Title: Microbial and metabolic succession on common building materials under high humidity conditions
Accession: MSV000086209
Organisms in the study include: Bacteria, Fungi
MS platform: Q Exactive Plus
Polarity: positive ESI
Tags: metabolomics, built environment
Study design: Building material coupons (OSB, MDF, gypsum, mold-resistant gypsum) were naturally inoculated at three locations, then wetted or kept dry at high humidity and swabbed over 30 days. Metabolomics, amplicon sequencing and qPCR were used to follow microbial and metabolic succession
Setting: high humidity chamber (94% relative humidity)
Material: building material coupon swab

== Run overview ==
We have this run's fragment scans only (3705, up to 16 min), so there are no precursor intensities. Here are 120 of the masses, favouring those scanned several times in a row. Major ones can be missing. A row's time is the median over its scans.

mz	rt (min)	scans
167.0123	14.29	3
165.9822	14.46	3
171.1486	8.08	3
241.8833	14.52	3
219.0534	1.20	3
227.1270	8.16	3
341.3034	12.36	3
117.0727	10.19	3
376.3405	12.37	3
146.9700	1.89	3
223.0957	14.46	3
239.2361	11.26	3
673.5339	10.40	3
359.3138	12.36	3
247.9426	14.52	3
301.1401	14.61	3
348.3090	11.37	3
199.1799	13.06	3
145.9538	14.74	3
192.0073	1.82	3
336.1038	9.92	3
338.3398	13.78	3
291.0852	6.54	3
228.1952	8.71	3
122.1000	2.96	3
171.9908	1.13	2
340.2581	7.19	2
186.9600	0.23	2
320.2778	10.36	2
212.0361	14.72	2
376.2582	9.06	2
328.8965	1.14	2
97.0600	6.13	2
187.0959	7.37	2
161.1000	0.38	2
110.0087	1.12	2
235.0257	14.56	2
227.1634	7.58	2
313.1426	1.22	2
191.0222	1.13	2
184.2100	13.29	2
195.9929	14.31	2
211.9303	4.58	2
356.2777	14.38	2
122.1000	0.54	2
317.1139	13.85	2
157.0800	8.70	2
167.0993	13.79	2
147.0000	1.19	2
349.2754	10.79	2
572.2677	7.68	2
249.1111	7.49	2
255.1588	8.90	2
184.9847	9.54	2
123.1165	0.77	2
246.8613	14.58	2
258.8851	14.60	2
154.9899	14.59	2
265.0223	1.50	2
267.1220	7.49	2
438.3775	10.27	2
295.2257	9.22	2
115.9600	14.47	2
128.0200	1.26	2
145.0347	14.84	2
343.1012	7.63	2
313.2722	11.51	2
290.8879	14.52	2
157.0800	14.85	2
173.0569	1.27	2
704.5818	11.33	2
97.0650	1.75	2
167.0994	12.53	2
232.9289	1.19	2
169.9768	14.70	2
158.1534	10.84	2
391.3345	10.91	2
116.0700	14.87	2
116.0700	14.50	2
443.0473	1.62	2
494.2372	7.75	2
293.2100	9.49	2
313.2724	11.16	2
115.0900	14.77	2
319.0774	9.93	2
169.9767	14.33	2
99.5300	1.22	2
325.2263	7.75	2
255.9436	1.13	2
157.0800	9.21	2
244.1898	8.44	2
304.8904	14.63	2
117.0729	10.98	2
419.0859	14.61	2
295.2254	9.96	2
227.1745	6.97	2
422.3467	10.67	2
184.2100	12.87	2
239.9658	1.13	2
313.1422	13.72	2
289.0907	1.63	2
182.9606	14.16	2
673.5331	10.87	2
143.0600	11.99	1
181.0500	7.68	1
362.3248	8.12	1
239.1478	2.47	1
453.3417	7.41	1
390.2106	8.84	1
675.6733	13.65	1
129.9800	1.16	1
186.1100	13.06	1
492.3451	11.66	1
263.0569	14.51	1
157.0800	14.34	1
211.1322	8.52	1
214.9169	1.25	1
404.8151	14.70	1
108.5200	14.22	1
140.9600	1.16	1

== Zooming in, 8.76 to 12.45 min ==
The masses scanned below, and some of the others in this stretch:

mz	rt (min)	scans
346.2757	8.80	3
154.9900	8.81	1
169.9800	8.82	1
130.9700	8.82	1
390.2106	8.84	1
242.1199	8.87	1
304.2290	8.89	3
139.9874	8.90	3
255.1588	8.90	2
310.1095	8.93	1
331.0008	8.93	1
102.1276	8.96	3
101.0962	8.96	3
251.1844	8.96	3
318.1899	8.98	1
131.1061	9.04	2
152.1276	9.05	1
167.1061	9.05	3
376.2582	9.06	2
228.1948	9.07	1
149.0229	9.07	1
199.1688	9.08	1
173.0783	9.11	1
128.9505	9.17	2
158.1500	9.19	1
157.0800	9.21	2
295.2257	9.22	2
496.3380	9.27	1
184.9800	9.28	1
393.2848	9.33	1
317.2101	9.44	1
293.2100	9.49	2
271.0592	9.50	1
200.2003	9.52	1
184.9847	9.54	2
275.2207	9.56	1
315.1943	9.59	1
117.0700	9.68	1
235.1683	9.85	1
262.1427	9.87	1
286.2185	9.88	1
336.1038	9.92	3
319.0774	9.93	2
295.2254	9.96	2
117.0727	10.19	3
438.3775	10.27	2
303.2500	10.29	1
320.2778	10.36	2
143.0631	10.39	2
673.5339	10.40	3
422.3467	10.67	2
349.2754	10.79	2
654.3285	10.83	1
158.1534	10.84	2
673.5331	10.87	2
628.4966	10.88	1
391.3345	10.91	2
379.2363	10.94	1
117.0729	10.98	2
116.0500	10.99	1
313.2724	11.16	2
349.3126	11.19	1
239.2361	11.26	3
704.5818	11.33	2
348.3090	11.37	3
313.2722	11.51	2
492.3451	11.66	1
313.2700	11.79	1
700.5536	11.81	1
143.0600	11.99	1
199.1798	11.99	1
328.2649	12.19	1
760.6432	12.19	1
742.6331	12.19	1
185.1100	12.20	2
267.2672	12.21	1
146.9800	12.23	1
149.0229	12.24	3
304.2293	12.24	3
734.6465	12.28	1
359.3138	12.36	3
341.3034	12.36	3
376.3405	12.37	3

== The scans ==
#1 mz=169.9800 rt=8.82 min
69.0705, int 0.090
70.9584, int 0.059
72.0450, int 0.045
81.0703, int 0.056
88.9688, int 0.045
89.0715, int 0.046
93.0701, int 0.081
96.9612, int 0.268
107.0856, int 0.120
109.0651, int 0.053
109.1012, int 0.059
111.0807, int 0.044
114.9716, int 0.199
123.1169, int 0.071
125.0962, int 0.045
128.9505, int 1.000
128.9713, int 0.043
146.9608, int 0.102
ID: Unknown.

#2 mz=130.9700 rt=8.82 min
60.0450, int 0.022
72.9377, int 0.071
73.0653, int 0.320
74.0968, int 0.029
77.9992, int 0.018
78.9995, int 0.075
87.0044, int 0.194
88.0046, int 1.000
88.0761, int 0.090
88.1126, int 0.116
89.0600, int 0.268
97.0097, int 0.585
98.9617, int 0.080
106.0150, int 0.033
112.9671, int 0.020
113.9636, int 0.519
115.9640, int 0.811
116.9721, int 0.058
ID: No annotation.

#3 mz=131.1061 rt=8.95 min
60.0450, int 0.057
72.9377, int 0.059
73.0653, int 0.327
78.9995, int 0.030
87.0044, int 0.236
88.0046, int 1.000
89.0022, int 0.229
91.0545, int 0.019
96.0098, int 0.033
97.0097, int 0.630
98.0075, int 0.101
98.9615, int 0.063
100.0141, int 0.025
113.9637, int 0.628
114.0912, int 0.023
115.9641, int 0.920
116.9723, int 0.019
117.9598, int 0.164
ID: Likely formula C7H14O2 ([M+H]+, ion C7H15O2+). Much of the strong signal is not assigned to this ion.

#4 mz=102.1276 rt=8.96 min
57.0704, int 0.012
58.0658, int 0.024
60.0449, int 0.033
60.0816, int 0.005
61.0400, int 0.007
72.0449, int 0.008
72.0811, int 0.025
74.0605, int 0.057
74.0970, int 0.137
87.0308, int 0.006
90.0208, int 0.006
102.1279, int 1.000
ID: [M+H]+ of C6H15N, probably Triethylamine, CCN(CC)CC. Class: Organonitrogen compounds.
Annotated peaks: 102.1279 = C6H16N+ (precursor); 74.0970 = C4H12N+; 72.0811 = C4H10N+; 58.0658 = C3H8N+; 57.0704 = C4H9+
Structure candidates for C6H15N [M+H]+, most likely first: Triethylamine, CCN(CC)CC, p=0.80; other, p=0.20

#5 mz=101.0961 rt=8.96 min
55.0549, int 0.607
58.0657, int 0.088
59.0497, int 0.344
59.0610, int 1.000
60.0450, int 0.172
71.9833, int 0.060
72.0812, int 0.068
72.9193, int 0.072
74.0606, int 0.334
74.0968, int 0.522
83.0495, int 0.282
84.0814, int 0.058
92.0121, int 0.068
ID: Likely formula C6H12O ([M+H]+, ion C6H13O+).

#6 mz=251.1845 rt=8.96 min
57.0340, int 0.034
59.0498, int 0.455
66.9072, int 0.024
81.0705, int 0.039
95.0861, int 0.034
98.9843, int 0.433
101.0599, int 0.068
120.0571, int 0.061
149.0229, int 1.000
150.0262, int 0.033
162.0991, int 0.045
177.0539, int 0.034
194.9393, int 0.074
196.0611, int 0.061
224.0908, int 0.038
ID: Tentative composition C12H27O5+. This spectrum alone may not be enough to confirm it. Much of the strong signal is not assigned to this ion.

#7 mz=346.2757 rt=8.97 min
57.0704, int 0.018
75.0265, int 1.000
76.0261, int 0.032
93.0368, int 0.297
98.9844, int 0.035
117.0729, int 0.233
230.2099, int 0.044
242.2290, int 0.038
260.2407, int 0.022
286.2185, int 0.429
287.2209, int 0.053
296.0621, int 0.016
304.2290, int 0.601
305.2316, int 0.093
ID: Neutral losses: C3H6 to 304.2290. Formula candidates: C19H40NO2S+ 0.18.

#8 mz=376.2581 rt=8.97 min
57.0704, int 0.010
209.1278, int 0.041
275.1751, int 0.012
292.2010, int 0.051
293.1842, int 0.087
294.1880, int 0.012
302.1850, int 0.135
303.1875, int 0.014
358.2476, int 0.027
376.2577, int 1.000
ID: [M+H]+ of C21H33N3O3, probably CC(C)(C)C(=O)Nc1cc(NC(=O)C(C)(C)C)cc(NC(=O)C(C)(C)C)c1. Class: Benzene and substituted derivatives.
Annotated peaks: 376.2577 = C21H34N3O3+ (precursor); 358.2476 = C21H32N3O2+; 302.1850 = C17H24N3O2+; 293.1842 = C16H25N2O3+; 292.2010 = C16H26N3O2+ (*Nc1cc(NC(=O)C(C)(C)C)cc(NC(=O)C(C)(C)C)c1); 275.1751 = C16H23N2O2+ (*c1cc(NC(=O)C(C)(C)C)cc(NC(=O)C(C)(C)C)c1); 209.1278 = C11H17N2O2+; 57.0704 = C4H9+ (*C(C)(C)C)
Structure candidates for C21H33N3O3 [M+H]+, most likely first: CC(C)(C)C(=O)Nc1cc(NC(=O)C(C)(C)C)cc(NC(=O)C(C)(C)C)c1, p=0.76; other, p=0.24

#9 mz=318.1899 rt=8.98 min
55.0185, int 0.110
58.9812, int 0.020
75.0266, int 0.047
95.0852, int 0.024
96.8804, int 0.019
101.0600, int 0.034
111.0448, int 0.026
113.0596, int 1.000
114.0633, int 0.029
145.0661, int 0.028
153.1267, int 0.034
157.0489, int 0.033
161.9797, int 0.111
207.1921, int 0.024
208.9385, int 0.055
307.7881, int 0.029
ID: Likely formula C15H24O6 ([M+NH4]+, ion C15H28NO6+).
Annotated peaks: 113.0596 = C6H9O2+; 55.0185 = C3H3O+
Structure candidates for C15H24O6 [M+NH4]+, most likely first: 2-[2-(2-prop-2-enoyloxypropoxy)propoxy]propyl prop-2-enoate, C=CC(=O)OCC(C)OCC(C)OCC(C)OC(=O)C=C, p=0.23; C=CC(=O)OCC(C)OCC(C)OC(C)COC(=O)C=C, p=0.17; C=CC(=O)OC(C)COCC(C)OCC(C)OC(=O)C=C, p=0.10; 3-[3-(3-prop-2-enoyloxypropoxy)propoxy]propyl prop-2-enoate, C=CC(=O)OCCCOCCCOCCCOC(=O)C=C, p=0.04; other, p=0.46

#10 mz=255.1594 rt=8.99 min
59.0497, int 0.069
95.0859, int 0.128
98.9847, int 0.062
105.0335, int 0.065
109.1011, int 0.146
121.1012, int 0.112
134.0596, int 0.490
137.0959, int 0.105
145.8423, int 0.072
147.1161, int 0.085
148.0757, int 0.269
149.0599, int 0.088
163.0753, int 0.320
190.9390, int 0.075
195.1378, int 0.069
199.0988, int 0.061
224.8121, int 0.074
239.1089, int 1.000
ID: Ion formula C14H23O4+; adduct and structure open. A better scan would help confirm this. Much of the strong signal is not assigned to this ion.

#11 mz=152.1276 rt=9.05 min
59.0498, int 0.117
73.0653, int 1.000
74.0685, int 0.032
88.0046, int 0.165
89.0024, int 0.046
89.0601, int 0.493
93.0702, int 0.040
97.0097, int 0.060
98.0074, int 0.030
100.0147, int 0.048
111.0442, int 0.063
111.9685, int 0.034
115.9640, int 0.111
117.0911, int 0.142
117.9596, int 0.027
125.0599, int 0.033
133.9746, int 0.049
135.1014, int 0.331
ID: [M+NH4]+ of C6H14O3; best candidate, uncertain: 2-(2-Ethoxyethoxy)ethanol, CCOCCOCCO. Class: Organooxygen compounds.
Annotated peaks: 135.1014 = C6H15O3+; 117.0911 = C6H13O2+; 89.0601 = C4H9O2+; 73.0653 = C4H9O+; 59.0498 = C3H7O+
Structure candidates for C6H14O3 [M+NH4]+, most likely first: 2-(2-Ethoxyethoxy)ethanol, CCOCCOCCO, p=0.65; other, p=0.35

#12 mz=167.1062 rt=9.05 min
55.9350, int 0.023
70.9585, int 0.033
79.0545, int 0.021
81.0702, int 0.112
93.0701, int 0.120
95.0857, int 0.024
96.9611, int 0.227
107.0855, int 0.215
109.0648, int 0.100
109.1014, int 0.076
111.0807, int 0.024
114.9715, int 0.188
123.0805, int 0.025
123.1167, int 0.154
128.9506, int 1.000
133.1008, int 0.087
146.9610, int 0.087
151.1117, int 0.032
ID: Likely formula C10H14O2 ([M+H]+, ion C10H15O2+). Much of the strong signal is not assigned to this ion.

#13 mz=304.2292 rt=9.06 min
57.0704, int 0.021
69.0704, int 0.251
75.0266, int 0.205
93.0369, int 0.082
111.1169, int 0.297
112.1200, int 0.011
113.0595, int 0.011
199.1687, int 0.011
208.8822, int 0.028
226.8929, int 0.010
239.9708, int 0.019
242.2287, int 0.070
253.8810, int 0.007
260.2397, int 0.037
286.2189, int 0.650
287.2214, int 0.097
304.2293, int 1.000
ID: Neutral losses: H2O to 286.2189. Formula candidates: C16H34NO2S+ 0.54. The first would be C16H33NO2S as [M+H]+. If C16H34NO2S+: assigned ions: 286.2189 C16H32NOS+, 260.2397 C15H34NS+, 111.1169 C8H15+, 93.0369 C3H9OS+, 75.0266 C3H7S+, 69.0704 C5H9+.

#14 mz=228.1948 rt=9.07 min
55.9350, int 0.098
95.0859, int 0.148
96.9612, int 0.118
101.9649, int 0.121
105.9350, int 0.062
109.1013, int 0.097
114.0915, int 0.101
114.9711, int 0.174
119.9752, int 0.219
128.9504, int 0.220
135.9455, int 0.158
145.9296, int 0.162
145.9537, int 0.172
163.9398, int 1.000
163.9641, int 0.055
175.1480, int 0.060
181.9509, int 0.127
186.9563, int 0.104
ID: Ion formula C13H26NO2+; adduct and structure open. Much of the strong signal is not assigned to this ion.

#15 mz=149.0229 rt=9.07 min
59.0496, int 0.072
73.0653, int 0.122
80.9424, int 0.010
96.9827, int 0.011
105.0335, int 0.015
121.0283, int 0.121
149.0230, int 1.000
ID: Tentative composition C8H5O3+. A better scan would help confirm this.

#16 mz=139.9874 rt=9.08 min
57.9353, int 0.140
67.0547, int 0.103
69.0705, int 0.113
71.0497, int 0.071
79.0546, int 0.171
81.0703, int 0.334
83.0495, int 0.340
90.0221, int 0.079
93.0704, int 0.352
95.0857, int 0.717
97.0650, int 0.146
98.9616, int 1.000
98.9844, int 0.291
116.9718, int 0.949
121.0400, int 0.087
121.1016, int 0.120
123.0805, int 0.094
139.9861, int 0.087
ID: No confident match or formula.

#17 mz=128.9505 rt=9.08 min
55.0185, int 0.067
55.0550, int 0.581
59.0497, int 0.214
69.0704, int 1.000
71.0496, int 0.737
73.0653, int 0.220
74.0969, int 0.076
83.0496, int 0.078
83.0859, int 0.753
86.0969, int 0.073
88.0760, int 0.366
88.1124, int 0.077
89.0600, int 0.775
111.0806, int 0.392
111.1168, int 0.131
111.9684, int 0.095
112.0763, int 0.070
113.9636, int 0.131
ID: Not annotated.

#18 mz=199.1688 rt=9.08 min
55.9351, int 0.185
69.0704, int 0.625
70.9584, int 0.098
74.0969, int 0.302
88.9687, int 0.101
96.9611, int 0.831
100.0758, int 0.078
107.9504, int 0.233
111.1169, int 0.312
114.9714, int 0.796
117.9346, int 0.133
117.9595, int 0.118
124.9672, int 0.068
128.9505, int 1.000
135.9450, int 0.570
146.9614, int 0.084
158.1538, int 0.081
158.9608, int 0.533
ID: Likely formula C12H22O2 ([M+H]+, ion C12H23O2+). Much of the strong signal is not assigned to this ion.

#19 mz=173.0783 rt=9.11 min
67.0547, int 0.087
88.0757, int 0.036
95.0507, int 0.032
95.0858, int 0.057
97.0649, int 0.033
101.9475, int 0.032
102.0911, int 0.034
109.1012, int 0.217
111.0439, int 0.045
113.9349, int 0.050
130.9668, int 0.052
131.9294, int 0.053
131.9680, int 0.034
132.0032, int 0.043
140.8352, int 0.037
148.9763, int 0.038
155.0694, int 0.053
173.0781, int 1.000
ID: Tentative composition C6H14NaO4+. A better scan would help confirm this.

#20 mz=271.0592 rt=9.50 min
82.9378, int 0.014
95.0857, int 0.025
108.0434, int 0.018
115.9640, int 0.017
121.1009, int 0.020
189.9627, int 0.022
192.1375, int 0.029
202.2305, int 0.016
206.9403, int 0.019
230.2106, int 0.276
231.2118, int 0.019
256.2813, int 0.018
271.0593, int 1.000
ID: No confident match or formula.

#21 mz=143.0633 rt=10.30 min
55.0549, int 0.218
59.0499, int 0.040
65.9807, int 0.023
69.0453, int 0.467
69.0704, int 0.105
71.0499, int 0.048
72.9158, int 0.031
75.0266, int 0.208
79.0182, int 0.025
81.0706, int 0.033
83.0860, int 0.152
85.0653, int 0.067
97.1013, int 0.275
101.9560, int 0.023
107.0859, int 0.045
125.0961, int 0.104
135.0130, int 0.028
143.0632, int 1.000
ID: Tentative composition C6H11N2S+. This spectrum alone may not be enough to confirm it.
Annotated peaks: 143.0632 = C6H11N2S+ (precursor); 83.0860 = C6H11+; 81.0706 = C6H9+; 75.0266 = C3H7S+; 69.0704 = C5H9+; 69.0453 = C3H5N2+; 55.0549 = C4H7+
Structure candidates for C6H10N2S [M+H]+, most likely first: 3-imidazol-1-ylpropane-1-thiol, SCCCn1ccnc1, p=0.26; other, p=0.74

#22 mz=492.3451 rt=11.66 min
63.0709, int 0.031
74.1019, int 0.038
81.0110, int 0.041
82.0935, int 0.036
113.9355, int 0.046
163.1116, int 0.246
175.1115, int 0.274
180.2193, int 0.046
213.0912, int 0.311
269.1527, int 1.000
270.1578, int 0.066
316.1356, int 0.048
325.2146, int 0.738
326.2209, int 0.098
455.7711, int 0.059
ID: Likely formula C32H42O3 ([M+NH4]+, ion C32H46NO3+).
Annotated peaks: 325.2146 = C22H29O2+; 269.1527 = C18H21O2+; 213.0912 = C14H13O2+; 175.1115 = C12H15O+; 163.1116 = C11H15O+
Structure candidates for C32H42O3 [M+NH4]+, most likely first: 1-[1,1-bis(4-butoxyphenyl)ethyl]-4-butoxybenzene, CCCCOc1ccc(C(C)(c2ccc(OCCCC)cc2)c2ccc(OCCCC)cc2)cc1, p=0.07; CC(C)(C)c1ccc(O)c(Cc2cc(C(C)(C)C)cc(Cc3cc(C(C)(C)C)ccc3O)c2O)c1, p=0.05; other, p=0.88

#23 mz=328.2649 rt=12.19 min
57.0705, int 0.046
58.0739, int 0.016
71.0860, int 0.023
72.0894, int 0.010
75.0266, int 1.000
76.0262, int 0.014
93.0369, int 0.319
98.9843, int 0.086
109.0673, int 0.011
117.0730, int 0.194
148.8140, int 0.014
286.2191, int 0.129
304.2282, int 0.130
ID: Neutral losses: C3H6 to 286.2191. Formula candidates: C19H38NOS+ 0.28.

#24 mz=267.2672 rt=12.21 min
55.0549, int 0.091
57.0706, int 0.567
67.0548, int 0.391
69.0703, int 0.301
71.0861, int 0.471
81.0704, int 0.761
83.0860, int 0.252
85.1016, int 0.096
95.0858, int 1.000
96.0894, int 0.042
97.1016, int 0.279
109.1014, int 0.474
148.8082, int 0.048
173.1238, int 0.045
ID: A weak lead: FOH 18:2, C18H34O, [M+H]+.
Annotated peaks: 109.1014 = C8H13+; 97.1016 = C7H13+; 95.0858 = C7H11+; 85.1016 = C6H13+; 83.0860 = C6H11+; 81.0704 = C6H9+; 71.0861 = C5H11+; 69.0703 = C5H9+; 67.0548 = C5H7+; 57.0706 = C4H9+; 55.0549 = C4H7+

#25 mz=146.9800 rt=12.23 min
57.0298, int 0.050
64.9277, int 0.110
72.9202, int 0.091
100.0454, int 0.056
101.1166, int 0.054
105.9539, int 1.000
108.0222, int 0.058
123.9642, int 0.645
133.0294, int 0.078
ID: Reads as inorganic or metal-containing ion.

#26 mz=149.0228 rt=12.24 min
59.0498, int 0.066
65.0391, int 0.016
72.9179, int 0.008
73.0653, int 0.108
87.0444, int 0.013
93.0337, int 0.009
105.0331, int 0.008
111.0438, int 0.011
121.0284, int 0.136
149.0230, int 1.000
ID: Ion formula C8H5O3+; adduct and structure open.

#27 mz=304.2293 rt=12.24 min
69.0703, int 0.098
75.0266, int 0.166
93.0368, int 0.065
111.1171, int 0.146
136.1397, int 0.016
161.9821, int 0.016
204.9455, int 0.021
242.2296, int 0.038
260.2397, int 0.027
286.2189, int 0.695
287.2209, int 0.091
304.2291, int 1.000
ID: Neutral losses: H2O to 286.2189. Formula candidates: C16H34NO2S+ 0.56. The first would be C16H33NO2S as [M+H]+. If C16H34NO2S+: peaks explained: 286.2189 C16H32NOS+, 111.1171 C8H15+, 93.0368 C3H9OS+, 75.0266 C3H7S+, 69.0703 C5H9+.

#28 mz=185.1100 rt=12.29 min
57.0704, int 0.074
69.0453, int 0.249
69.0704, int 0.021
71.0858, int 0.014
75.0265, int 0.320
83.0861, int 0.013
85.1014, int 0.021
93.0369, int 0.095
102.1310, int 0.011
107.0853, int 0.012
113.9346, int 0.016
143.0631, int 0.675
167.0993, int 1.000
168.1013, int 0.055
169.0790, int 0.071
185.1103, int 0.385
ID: Neutral losses: H2O to 167.0993, C3H6 to 143.0631. By mass alone: 69.0453 C3H5N2+, 57.0704 C4H9+.

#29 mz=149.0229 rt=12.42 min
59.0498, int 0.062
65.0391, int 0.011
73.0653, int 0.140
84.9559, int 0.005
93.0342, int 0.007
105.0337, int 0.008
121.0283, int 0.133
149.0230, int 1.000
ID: Ion formula C8H5O3+; adduct and structure open. A better scan would help confirm this.

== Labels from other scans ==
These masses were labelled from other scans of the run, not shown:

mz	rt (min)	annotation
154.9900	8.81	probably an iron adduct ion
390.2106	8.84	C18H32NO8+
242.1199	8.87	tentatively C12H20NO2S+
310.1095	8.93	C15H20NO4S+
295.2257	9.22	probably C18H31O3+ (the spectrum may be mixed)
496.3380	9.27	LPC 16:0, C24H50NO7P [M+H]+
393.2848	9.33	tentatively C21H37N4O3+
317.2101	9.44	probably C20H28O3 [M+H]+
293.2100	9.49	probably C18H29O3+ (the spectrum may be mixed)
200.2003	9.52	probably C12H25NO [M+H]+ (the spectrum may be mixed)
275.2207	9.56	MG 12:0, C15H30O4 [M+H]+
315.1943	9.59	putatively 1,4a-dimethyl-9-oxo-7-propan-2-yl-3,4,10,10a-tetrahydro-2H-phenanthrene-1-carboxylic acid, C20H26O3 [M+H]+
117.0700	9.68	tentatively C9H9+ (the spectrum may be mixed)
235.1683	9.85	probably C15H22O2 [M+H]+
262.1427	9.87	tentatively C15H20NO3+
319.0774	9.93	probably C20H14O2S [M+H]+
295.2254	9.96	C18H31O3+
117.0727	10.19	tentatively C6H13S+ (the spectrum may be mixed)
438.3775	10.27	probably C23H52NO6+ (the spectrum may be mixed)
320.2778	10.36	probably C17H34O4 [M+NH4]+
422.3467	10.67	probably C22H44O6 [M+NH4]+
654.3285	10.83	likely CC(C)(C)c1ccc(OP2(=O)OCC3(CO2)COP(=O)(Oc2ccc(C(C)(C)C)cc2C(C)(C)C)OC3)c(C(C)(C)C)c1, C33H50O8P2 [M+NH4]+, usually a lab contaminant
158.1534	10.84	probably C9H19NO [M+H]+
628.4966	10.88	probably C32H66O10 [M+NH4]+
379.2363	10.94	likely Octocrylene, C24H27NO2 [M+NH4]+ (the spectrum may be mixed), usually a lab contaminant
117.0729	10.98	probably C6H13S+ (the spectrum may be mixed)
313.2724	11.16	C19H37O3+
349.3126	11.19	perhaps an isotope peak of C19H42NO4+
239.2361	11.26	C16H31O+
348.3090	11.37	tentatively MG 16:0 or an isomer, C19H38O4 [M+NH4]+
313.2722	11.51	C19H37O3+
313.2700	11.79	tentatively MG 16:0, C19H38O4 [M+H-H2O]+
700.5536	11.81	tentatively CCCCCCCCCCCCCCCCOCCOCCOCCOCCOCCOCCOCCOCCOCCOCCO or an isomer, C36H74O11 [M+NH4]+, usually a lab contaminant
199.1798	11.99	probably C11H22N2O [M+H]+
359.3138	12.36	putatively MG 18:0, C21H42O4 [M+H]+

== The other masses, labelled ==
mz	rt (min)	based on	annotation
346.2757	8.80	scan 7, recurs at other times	unlabelled (perhaps background, or a peak's tail)
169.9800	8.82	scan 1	unlabelled
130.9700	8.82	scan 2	unlabelled
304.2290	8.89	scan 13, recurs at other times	unlabelled (perhaps background, or a peak's tail)
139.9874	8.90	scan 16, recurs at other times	unlabelled (perhaps background, or a peak's tail)
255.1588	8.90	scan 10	probably C14H23O4+ (the spectrum may be mixed)
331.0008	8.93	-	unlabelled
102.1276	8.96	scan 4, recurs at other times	likely Triethylamine, C6H15N [M+H]+, usually a lab contaminant (perhaps background, or a peak's tail)
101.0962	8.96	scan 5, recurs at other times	probably C6H12O [M+H]+ (perhaps background, or a peak's tail)
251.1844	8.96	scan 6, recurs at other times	tentatively C12H27O5+ (the spectrum may be mixed) (perhaps background, or a peak's tail)
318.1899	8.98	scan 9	probably C15H24O6 [M+NH4]+
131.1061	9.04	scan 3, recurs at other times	probably C7H14O2 [M+H]+ (the spectrum may be mixed) (perhaps background, or a peak's tail)
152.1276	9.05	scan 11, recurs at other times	tentatively 2-(2-Ethoxyethoxy)ethanol, C6H14O3 [M+NH4]+, usually a lab contaminant (perhaps background, or a peak's tail)
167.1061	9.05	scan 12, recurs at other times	probably C10H14O2 [M+H]+ (the spectrum may be mixed) (perhaps background, or a peak's tail)
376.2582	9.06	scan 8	likely CC(C)(C)C(=O)Nc1cc(NC(=O)C(C)(C)C)cc(NC(=O)C(C)(C)C)c1, C21H33N3O3 [M+H]+, usually a lab contaminant
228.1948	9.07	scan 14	probably C13H26NO2+ (the spectrum may be mixed)
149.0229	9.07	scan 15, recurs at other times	tentatively C8H5O3+ (perhaps background, or a peak's tail)
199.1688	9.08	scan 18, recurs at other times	probably C12H22O2 [M+H]+ (the spectrum may be mixed) (perhaps background, or a peak's tail)
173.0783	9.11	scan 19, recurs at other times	tentatively C6H14NaO4+ (perhaps background, or a peak's tail)
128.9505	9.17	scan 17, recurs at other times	unlabelled (perhaps background, or a peak's tail)
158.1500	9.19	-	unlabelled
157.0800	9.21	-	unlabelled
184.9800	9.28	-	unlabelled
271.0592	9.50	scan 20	unlabelled
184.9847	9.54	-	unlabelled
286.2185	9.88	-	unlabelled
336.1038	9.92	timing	probably [M+NH4]+ of the molecule that gives 319.0774 (C20H14O2S)
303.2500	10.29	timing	probably [M+H]+ of the molecule that gives 320.2778 (C17H34O4)
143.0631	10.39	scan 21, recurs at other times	tentatively C6H11N2S+ (perhaps background, or a peak's tail)
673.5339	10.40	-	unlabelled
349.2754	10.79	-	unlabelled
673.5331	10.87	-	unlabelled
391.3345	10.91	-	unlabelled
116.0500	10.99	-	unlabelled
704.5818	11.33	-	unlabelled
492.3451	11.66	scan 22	probably C32H42O3 [M+NH4]+
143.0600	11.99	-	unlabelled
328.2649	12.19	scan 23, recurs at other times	unlabelled (perhaps background, or a peak's tail)
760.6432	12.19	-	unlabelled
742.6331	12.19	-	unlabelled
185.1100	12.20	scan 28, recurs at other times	unlabelled (perhaps background, or a peak's tail)
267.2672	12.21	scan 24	tentatively FOH 18:2, C18H34O [M+H]+
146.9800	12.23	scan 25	probably an inorganic or metal-containing ion
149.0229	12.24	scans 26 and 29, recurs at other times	probably C8H5O3+ (perhaps background, or a peak's tail)
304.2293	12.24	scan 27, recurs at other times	unlabelled (perhaps background, or a peak's tail)
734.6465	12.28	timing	probably [2M+NH4]+ of the molecule that gives 359.3138 (putatively MG 18:0)
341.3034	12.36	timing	probably [M+H-H2O]+ of the molecule that gives 359.3138 (putatively MG 18:0)
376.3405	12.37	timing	probably [M+NH4]+ of the molecule that gives 359.3138 (putatively MG 18:0)

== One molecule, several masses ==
- At 9.93 min, 2 masses probably come from one molecule, C20H14O2S: 319.0774 [M+H]+ and 336.1038 [M+NH4]+.
- At 10.36 min, 2 masses probably come from one molecule, C17H34O4: 320.2778 [M+NH4]+ and 303.2500 [M+H]+.
- At 12.36 min, 4 masses probably come from one molecule, putatively MG 18:0 (C21H42O4): 359.3138 [M+H]+, 376.3405 [M+NH4]+, 341.3034 [M+H-H2O]+ and 734.6465 [2M+NH4]+.